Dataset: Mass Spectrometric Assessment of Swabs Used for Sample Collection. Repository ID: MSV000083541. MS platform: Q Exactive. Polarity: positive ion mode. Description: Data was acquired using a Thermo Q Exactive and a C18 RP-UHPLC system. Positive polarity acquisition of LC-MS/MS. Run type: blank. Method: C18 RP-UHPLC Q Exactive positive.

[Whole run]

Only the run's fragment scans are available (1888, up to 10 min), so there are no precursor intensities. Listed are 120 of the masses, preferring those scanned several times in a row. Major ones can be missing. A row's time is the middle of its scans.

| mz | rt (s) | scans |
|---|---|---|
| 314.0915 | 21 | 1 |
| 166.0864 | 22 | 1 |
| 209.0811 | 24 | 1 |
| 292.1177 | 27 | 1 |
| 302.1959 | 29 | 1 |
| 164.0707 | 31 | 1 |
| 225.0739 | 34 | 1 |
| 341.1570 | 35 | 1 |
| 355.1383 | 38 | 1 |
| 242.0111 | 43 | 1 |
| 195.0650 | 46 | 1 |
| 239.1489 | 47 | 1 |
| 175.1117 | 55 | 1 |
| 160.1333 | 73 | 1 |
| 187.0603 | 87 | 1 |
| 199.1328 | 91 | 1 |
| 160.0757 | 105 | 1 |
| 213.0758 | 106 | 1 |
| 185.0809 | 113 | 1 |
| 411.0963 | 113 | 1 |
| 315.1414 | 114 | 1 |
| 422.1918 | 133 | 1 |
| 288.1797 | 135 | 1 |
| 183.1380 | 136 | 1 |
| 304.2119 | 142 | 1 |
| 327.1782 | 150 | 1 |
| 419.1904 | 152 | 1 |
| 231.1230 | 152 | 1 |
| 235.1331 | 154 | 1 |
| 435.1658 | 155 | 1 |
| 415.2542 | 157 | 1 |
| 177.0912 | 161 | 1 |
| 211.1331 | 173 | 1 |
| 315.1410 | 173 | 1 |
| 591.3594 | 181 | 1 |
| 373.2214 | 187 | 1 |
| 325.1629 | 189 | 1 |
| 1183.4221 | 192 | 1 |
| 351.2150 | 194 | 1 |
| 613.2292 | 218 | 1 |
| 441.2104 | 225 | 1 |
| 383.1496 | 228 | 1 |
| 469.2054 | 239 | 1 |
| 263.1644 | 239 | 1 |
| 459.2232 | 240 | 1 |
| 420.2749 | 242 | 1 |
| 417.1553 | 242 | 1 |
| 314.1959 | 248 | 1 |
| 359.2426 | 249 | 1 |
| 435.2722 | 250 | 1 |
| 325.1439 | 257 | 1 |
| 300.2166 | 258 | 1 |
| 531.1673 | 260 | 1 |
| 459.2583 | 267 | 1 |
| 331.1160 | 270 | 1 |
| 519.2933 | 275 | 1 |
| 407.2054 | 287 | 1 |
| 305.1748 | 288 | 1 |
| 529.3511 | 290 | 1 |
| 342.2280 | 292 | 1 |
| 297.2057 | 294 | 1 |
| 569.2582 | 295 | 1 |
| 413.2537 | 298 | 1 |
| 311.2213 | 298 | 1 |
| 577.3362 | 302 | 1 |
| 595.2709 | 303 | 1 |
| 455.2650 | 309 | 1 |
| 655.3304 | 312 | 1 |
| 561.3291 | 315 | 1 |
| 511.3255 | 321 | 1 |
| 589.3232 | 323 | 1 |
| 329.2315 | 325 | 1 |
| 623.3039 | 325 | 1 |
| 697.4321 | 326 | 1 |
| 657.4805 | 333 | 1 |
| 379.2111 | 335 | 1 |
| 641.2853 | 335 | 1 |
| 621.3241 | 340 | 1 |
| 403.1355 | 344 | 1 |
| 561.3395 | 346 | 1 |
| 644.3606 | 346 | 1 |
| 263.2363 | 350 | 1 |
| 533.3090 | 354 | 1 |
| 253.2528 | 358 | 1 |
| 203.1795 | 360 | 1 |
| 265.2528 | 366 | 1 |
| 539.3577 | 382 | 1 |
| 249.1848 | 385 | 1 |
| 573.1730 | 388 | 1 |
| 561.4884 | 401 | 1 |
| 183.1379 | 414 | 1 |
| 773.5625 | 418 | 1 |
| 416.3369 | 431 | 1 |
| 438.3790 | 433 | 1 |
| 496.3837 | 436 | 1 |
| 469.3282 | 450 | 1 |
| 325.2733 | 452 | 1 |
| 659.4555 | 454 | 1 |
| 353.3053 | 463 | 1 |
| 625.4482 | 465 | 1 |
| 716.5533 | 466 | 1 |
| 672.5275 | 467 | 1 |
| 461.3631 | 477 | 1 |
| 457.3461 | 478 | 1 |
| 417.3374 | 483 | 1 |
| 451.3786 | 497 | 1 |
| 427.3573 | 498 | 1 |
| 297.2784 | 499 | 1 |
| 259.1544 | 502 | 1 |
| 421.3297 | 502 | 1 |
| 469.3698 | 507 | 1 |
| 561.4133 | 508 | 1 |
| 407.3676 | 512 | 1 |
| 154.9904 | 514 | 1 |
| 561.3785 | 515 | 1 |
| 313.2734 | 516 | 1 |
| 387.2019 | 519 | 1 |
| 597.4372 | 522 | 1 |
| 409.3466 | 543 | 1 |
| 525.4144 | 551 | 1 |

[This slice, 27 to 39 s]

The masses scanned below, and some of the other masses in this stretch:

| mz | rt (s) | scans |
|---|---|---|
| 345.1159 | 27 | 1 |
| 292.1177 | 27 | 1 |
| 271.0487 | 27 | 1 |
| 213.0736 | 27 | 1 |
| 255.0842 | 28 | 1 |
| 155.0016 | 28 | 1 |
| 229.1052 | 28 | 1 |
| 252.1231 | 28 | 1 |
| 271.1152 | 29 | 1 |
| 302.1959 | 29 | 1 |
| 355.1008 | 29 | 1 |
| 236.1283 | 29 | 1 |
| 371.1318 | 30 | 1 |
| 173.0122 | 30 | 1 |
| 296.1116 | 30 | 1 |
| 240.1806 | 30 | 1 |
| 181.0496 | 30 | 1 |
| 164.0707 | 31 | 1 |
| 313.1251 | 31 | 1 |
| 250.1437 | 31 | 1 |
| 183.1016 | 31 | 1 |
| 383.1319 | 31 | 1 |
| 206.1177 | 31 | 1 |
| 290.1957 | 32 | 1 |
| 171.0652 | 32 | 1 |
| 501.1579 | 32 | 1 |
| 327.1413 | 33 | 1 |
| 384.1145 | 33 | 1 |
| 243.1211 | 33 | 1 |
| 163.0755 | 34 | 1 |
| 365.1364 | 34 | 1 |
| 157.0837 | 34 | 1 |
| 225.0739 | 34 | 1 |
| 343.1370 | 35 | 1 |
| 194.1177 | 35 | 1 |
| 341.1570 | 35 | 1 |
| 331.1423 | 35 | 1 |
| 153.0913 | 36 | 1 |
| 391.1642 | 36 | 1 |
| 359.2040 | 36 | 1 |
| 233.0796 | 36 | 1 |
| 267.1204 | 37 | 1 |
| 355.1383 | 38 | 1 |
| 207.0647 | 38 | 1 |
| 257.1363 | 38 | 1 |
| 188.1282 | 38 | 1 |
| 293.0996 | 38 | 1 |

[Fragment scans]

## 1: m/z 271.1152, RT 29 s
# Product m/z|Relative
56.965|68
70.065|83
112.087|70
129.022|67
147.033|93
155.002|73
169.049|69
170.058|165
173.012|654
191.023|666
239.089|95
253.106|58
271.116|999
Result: Neutral losses: CH4O to 239.089. By mass alone: 112.087 C5H10N3+, 70.065 C4H8N+.

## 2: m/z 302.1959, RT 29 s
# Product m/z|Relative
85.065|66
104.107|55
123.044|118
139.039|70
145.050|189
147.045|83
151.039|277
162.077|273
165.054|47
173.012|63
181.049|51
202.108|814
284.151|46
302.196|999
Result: Tentative composition C15H28NO5+.
Chance of each structure for C15H27NO5 [M+H]+:
CC1(C)CC(O)CC(C)(C)N1CCOC(=O)CCC(=O)O: 22%
CC1(C)CC(O)CC(C)(C)N1CCOC(=O)CCOC=O: 8%
not listed: 70%
Fragment ions:
85.065 = C5H9O+
104.107 = C5H14NO+
123.044 = C7H7O2+
139.039 = C7H7O3+
145.050 = C6H9O4+
147.045 = C9H7O2+
151.039 = C8H7O3+
162.077 = C6H12NO4+
165.054 = C9H9O3+
202.108 = C9H16NO4+
302.196 = C15H28NO5+ precursor

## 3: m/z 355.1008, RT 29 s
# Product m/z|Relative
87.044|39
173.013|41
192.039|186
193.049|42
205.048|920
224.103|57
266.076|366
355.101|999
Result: Likely formula C14H20O9 ([M+Na]+, ion C14H20NaO9+). Class: Organooxygen compounds. A better scan would help confirm this.
Chance of each structure for C14H20O9 [M+Na]+:
Koaburaside, COc1cc(OC2OC(CO)C(O)C(O)C2O)cc(OC)c1O: 9%
Leonuriside A, COc1cc(O)cc(OC)c1OC1OC(CO)C(O)C(O)C1O: 5%
not listed: 86%
Fragment ions:
87.044 = C4H7O2+
192.039 = C8H9NaO4+•
205.048 = C9H10NaO4+
266.076 = C11H15NaO6+•
355.101 = C14H20NaO9+ precursor

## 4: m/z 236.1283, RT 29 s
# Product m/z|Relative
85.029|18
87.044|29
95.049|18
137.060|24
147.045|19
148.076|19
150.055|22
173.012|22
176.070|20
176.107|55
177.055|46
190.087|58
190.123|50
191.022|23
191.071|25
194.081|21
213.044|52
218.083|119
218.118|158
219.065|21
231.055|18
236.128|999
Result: Composition C13H18NO3+; not identified further.
Fragment ions:
85.029 = C4H5O2+
87.044 = C4H7O2+
95.049 = C6H7O+
137.060 = C8H9O2+ loss of C5H9NO
147.045 = C9H7O2+ loss of C4H11NO
148.076 = C9H10NO+ loss of C4H8O2
150.055 = C8H8NO2+ loss of C5H10O
176.070 = C10H10NO2+ loss of C3H8O
176.107 = C11H14NO+ loss of C2H4O2
177.055 = C10H9O3+ loss of C3H9N
190.087 = C11H12NO2+ loss of C2H6O
190.123 = C12H16NO+ loss of CH2O2
191.071 = C11H11O3+ loss of C2H7N
194.081 = C10H12NO3+ loss of C3H6
218.118 = C13H16NO2+ loss of H2O
236.128 = C13H18NO3+ precursor

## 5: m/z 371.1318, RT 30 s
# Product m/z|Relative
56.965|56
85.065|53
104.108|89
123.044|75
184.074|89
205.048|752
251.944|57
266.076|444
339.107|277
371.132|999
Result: Neutral losses: CH4O to 339.107. By mass alone: 104.108 C5H14NO+, 85.065 C5H9O+.

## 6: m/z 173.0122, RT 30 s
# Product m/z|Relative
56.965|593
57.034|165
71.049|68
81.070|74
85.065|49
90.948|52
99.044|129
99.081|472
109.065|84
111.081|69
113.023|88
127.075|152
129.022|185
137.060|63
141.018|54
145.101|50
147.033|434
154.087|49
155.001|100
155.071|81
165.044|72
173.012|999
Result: Probably not a sample metabolite as such: calcium adduct ion, CaC5H9O4+.

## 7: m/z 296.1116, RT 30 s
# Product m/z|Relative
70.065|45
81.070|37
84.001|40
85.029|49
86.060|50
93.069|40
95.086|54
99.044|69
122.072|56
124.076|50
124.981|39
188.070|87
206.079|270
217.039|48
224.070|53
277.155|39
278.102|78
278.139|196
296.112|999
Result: Neutral losses: H2O to 278.102. By mass alone: 99.044 C5H7O2+, 95.086 C7H11+, 93.069 C7H9+, 86.060 C4H8NO+, 85.029 C4H5O2+, 81.070 C6H9+, 70.065 C4H8N+.

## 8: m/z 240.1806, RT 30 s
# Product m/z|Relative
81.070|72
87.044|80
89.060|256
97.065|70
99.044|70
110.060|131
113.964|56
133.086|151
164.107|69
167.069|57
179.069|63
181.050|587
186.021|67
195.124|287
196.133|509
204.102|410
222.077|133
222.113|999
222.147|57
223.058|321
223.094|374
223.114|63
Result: Composition C10H26NO5+; not identified further. A better scan would help confirm this.

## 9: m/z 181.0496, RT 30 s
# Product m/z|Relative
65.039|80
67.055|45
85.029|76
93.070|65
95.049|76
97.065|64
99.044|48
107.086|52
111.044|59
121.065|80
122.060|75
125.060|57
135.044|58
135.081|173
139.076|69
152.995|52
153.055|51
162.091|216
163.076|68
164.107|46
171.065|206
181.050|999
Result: Composition C9H9O4+; not identified further.

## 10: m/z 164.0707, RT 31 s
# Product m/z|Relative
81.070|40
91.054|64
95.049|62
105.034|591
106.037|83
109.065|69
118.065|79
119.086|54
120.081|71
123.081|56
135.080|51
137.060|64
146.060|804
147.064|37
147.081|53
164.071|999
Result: Composition C9H10NO2+; not identified further.
Fragment ions:
81.070 = C6H9+ loss of C3HNO2
91.054 = C7H7+ loss of C2H3NO2
95.049 = C6H7O+ loss of C3H3NO
105.034 = C7H5O+ loss of C2H5NO
109.065 = C7H9O+ loss of C2HNO
118.065 = C8H8N+ loss of CH2O2
120.081 = C8H10N+ loss of CO2
137.060 = C8H9O2+ loss of HCN
146.060 = C9H8NO+ loss of H2O
164.071 = C9H10NO2+ precursor

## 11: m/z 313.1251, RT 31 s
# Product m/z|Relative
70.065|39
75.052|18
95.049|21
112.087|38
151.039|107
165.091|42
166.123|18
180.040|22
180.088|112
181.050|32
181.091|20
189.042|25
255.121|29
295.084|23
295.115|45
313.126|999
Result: Neutral losses: H2O to 295.115. By mass alone: 70.065 C4H8N+.

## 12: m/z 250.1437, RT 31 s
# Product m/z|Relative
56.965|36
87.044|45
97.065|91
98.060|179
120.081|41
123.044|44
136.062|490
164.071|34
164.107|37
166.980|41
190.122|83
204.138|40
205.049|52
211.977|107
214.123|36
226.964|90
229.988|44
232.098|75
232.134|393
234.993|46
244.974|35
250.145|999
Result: Composition C14H20NO3+; not identified further.

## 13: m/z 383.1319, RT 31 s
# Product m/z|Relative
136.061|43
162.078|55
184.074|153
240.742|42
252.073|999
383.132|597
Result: No annotation.

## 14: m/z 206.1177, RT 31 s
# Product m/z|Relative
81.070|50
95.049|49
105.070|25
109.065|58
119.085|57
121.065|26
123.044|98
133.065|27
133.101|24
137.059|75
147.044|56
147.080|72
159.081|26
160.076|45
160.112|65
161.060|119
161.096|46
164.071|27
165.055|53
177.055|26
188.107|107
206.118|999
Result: Composition C12H16NO2+; not identified further.
Fragment ions:
81.070 = C6H9+
95.049 = C6H7O+
105.070 = C8H9+
109.065 = C7H9O+ loss of C5H7NO
119.085 = C9H11+ loss of C3H5NO2
121.065 = C8H9O+ loss of C4H7NO
123.044 = C7H7O2+ loss of C5H9N
133.065 = C9H9O+ loss of C3H7NO
137.059 = C8H9O2+ loss of C4H7N
147.044 = C9H7O2+ loss of C3H9N
147.080 = C10H11O+ loss of C2H5NO
159.081 = C11H11O+ loss of CH5NO
160.076 = C10H10NO+ loss of C2H6O
160.112 = C11H14N+ loss of CH2O2
161.060 = C10H9O2+ loss of C2H7N
161.096 = C11H13O+ loss of CH3NO
164.071 = C9H10NO2+ loss of C3H6
188.107 = C12H14NO+ loss of H2O
206.118 = C12H16NO2+ precursor

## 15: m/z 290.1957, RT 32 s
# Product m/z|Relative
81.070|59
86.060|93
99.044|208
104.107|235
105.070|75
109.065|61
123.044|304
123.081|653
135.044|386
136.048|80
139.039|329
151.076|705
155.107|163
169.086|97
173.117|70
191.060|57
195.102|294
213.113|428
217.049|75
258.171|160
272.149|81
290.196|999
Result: Ranked ion formulas (unconfirmed): C14H28NO5+ 0.78. If C14H28NO5+: assigned ions: 258.171 C13H24NO4+, 213.113 C11H17O4+, 195.102 C11H15O3+, 173.117 C9H17O3+, 155.107 C9H15O2+, 151.076 C9H11O2+, 139.039 C7H7O3+, 135.044 C8H7O2+, 123.044 C7H7O2+, 109.065 C7H9O+, 105.070 C8H9+, 104.107 C5H14NO+, 99.044 C5H7O2+, 86.060 C4H8NO+, 81.070 C6H9+. Neutral losses: CH4O to 258.171.

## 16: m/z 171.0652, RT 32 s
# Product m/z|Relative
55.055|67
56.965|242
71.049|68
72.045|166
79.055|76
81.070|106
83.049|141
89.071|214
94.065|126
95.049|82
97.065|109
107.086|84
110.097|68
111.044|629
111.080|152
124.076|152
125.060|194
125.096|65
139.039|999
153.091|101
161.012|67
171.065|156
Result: Likely formula C8H10O4 ([M+H]+, ion C8H11O4+).
Fragment ions:
55.055 = C4H7+
71.049 = C4H7O+
79.055 = C6H7+ loss of C2H4O4
81.070 = C6H9+ loss of C2H2O4
83.049 = C5H7O+ loss of C3H4O3
95.049 = C6H7O+ loss of C2H4O3
97.065 = C6H9O+ loss of C2H2O3
111.044 = C6H7O2+ loss of C2H4O2
125.060 = C7H9O2+ loss of CH2O2
139.039 = C7H7O3+ loss of CH4O
171.065 = C8H11O4+ precursor

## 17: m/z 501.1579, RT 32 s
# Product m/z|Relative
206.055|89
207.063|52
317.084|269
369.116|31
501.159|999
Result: [M+Na]+ of C20H30O13; a weak lead is COc1cc(OC)c(OC2OC(COC3OCC(O)(CO)C3O)C(O)C(O)C2O)c(OC)c1 or something close to it. Class: Organooxygen compounds.
Fragment ions:
206.055 = C9H11NaO4+•
207.063 = C9H12NaO4+
317.084 = C11H18NaO9+
369.116 = C15H22NaO9+
501.159 = C20H30NaO13+ precursor

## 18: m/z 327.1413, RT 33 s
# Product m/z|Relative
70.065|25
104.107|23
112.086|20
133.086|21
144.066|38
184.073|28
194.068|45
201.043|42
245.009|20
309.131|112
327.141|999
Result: Neutral losses: H2O to 309.131. By mass alone: 144.066 C6H10NO3+, 104.107 C5H14NO+, 70.065 C4H8N+.

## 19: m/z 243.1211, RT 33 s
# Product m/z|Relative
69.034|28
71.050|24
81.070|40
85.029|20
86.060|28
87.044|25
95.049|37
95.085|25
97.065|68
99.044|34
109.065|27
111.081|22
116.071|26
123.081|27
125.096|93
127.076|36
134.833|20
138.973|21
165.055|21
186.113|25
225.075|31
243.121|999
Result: By mass alone: 127.076 C7H11O2+, 109.065 C7H9O+, 99.044 C5H7O2+, 97.065 C6H9O+, 95.085 C7H11+, 95.049 C6H7O+, 87.044 C4H7O2+, 86.060 C4H8NO+, 85.029 C4H5O2+, 81.070 C6H9+, 71.050 C4H7O+.

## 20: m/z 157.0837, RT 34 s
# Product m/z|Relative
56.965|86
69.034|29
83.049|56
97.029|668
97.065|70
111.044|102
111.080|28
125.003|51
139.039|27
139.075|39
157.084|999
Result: Tentative composition C6H14NaO3+. A better scan would help confirm this.

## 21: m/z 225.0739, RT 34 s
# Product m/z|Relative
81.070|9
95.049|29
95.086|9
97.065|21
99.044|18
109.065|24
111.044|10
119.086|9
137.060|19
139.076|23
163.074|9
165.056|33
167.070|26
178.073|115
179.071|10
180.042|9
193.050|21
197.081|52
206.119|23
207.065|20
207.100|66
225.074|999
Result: Composition C9H14NaO5+; not identified further. Another ion of the same compound would help confirm this.

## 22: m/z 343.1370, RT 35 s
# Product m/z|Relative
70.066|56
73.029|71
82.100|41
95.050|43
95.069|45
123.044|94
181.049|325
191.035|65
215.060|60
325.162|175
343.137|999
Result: By mass alone: 95.050 C6H7O+, 73.029 C3H5O2+, 70.066 C4H8N+.

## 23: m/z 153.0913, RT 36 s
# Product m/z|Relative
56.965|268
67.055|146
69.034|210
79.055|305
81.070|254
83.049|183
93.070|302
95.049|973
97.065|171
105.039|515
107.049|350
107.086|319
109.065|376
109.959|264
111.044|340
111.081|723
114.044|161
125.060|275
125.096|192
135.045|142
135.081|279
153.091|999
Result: Composition C9H13O2+; not identified further.
Fragment ions:
67.055 = C5H7+ loss of C4H6O2
69.034 = C4H5O+ loss of C5H8O
79.055 = C6H7+ loss of C3H6O2
81.070 = C6H9+ loss of C3H4O2
83.049 = C5H7O+ loss of C4H6O
93.070 = C7H9+ loss of C2H4O2
95.049 = C6H7O+ loss of C3H6O
97.065 = C6H9O+ loss of C3H4O
107.049 = C7H7O+ loss of C2H6O
107.086 = C8H11+ loss of CH2O2
109.065 = C7H9O+ loss of C2H4O
111.044 = C6H7O2+ loss of C3H6
111.081 = C7H11O+ loss of C2H2O
125.060 = C7H9O2+ loss of C2H4
153.091 = C9H13O2+ precursor

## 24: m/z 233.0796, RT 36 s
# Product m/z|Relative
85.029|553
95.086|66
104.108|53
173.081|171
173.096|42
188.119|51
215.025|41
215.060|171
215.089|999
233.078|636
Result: By mass alone: 104.108 C5H14NO+, 95.086 C7H11+, 85.029 C4H5O2+.

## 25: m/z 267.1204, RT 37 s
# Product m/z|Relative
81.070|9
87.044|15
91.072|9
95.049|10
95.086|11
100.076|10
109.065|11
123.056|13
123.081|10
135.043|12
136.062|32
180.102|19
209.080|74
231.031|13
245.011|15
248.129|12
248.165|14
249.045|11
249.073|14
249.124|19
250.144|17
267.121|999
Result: Ranked ion formulas (unconfirmed): C10H15N6O3+ 0.09. By mass alone: 136.062 C5H6N5+, 109.065 C7H9O+, 100.076 C5H10NO+, 95.086 C7H11+, 87.044 C4H7O2+, 81.070 C6H9+.

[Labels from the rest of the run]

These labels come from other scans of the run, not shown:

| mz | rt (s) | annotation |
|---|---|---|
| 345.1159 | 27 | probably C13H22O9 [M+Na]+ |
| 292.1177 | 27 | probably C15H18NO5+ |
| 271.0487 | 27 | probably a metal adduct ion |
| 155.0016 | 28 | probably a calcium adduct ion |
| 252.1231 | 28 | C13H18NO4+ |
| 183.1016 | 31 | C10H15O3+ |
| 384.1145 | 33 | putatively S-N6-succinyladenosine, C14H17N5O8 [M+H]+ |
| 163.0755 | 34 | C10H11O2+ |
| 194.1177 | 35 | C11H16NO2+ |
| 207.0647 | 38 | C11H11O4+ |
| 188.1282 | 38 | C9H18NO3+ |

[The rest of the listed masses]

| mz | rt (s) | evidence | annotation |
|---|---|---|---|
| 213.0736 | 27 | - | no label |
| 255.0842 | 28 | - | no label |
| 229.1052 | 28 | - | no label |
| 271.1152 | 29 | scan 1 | no label |
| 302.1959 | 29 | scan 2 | tentatively C15H28NO5+ |
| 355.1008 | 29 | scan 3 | probably C14H20O9 [M+Na]+ |
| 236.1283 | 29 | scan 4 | C13H18NO3+ |
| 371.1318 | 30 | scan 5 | no label |
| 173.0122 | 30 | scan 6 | probably a calcium adduct ion |
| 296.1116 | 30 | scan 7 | no label |
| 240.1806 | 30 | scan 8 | probably C10H26NO5+ |
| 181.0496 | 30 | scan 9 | probably C9H9O4+ |
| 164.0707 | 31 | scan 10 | C9H10NO2+ |
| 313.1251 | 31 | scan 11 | no label |
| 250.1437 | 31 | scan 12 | probably C14H20NO3+ |
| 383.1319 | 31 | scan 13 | no label |
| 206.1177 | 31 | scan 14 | C12H16NO2+ |
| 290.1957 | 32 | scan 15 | no label |
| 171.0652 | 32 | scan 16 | probably C8H10O4 [M+H]+ |
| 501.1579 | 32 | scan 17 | tentatively COc1cc(OC)c(OC2OC(COC3OCC(O)(CO)C3O)C(O)C(O)C2O)c(OC)c1 or an isomer, C20H30O13 [M+Na]+ |
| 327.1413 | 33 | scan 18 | no label |
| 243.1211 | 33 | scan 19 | no label |
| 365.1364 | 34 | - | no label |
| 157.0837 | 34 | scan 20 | tentatively C6H14NaO3+ |
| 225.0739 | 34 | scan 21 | probably C9H14NaO5+ |
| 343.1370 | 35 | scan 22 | no label |
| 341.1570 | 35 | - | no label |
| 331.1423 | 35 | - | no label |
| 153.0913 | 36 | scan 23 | C9H13O2+ |
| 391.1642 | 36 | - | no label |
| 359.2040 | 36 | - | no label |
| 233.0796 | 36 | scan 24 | no label |
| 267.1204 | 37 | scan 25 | no label |
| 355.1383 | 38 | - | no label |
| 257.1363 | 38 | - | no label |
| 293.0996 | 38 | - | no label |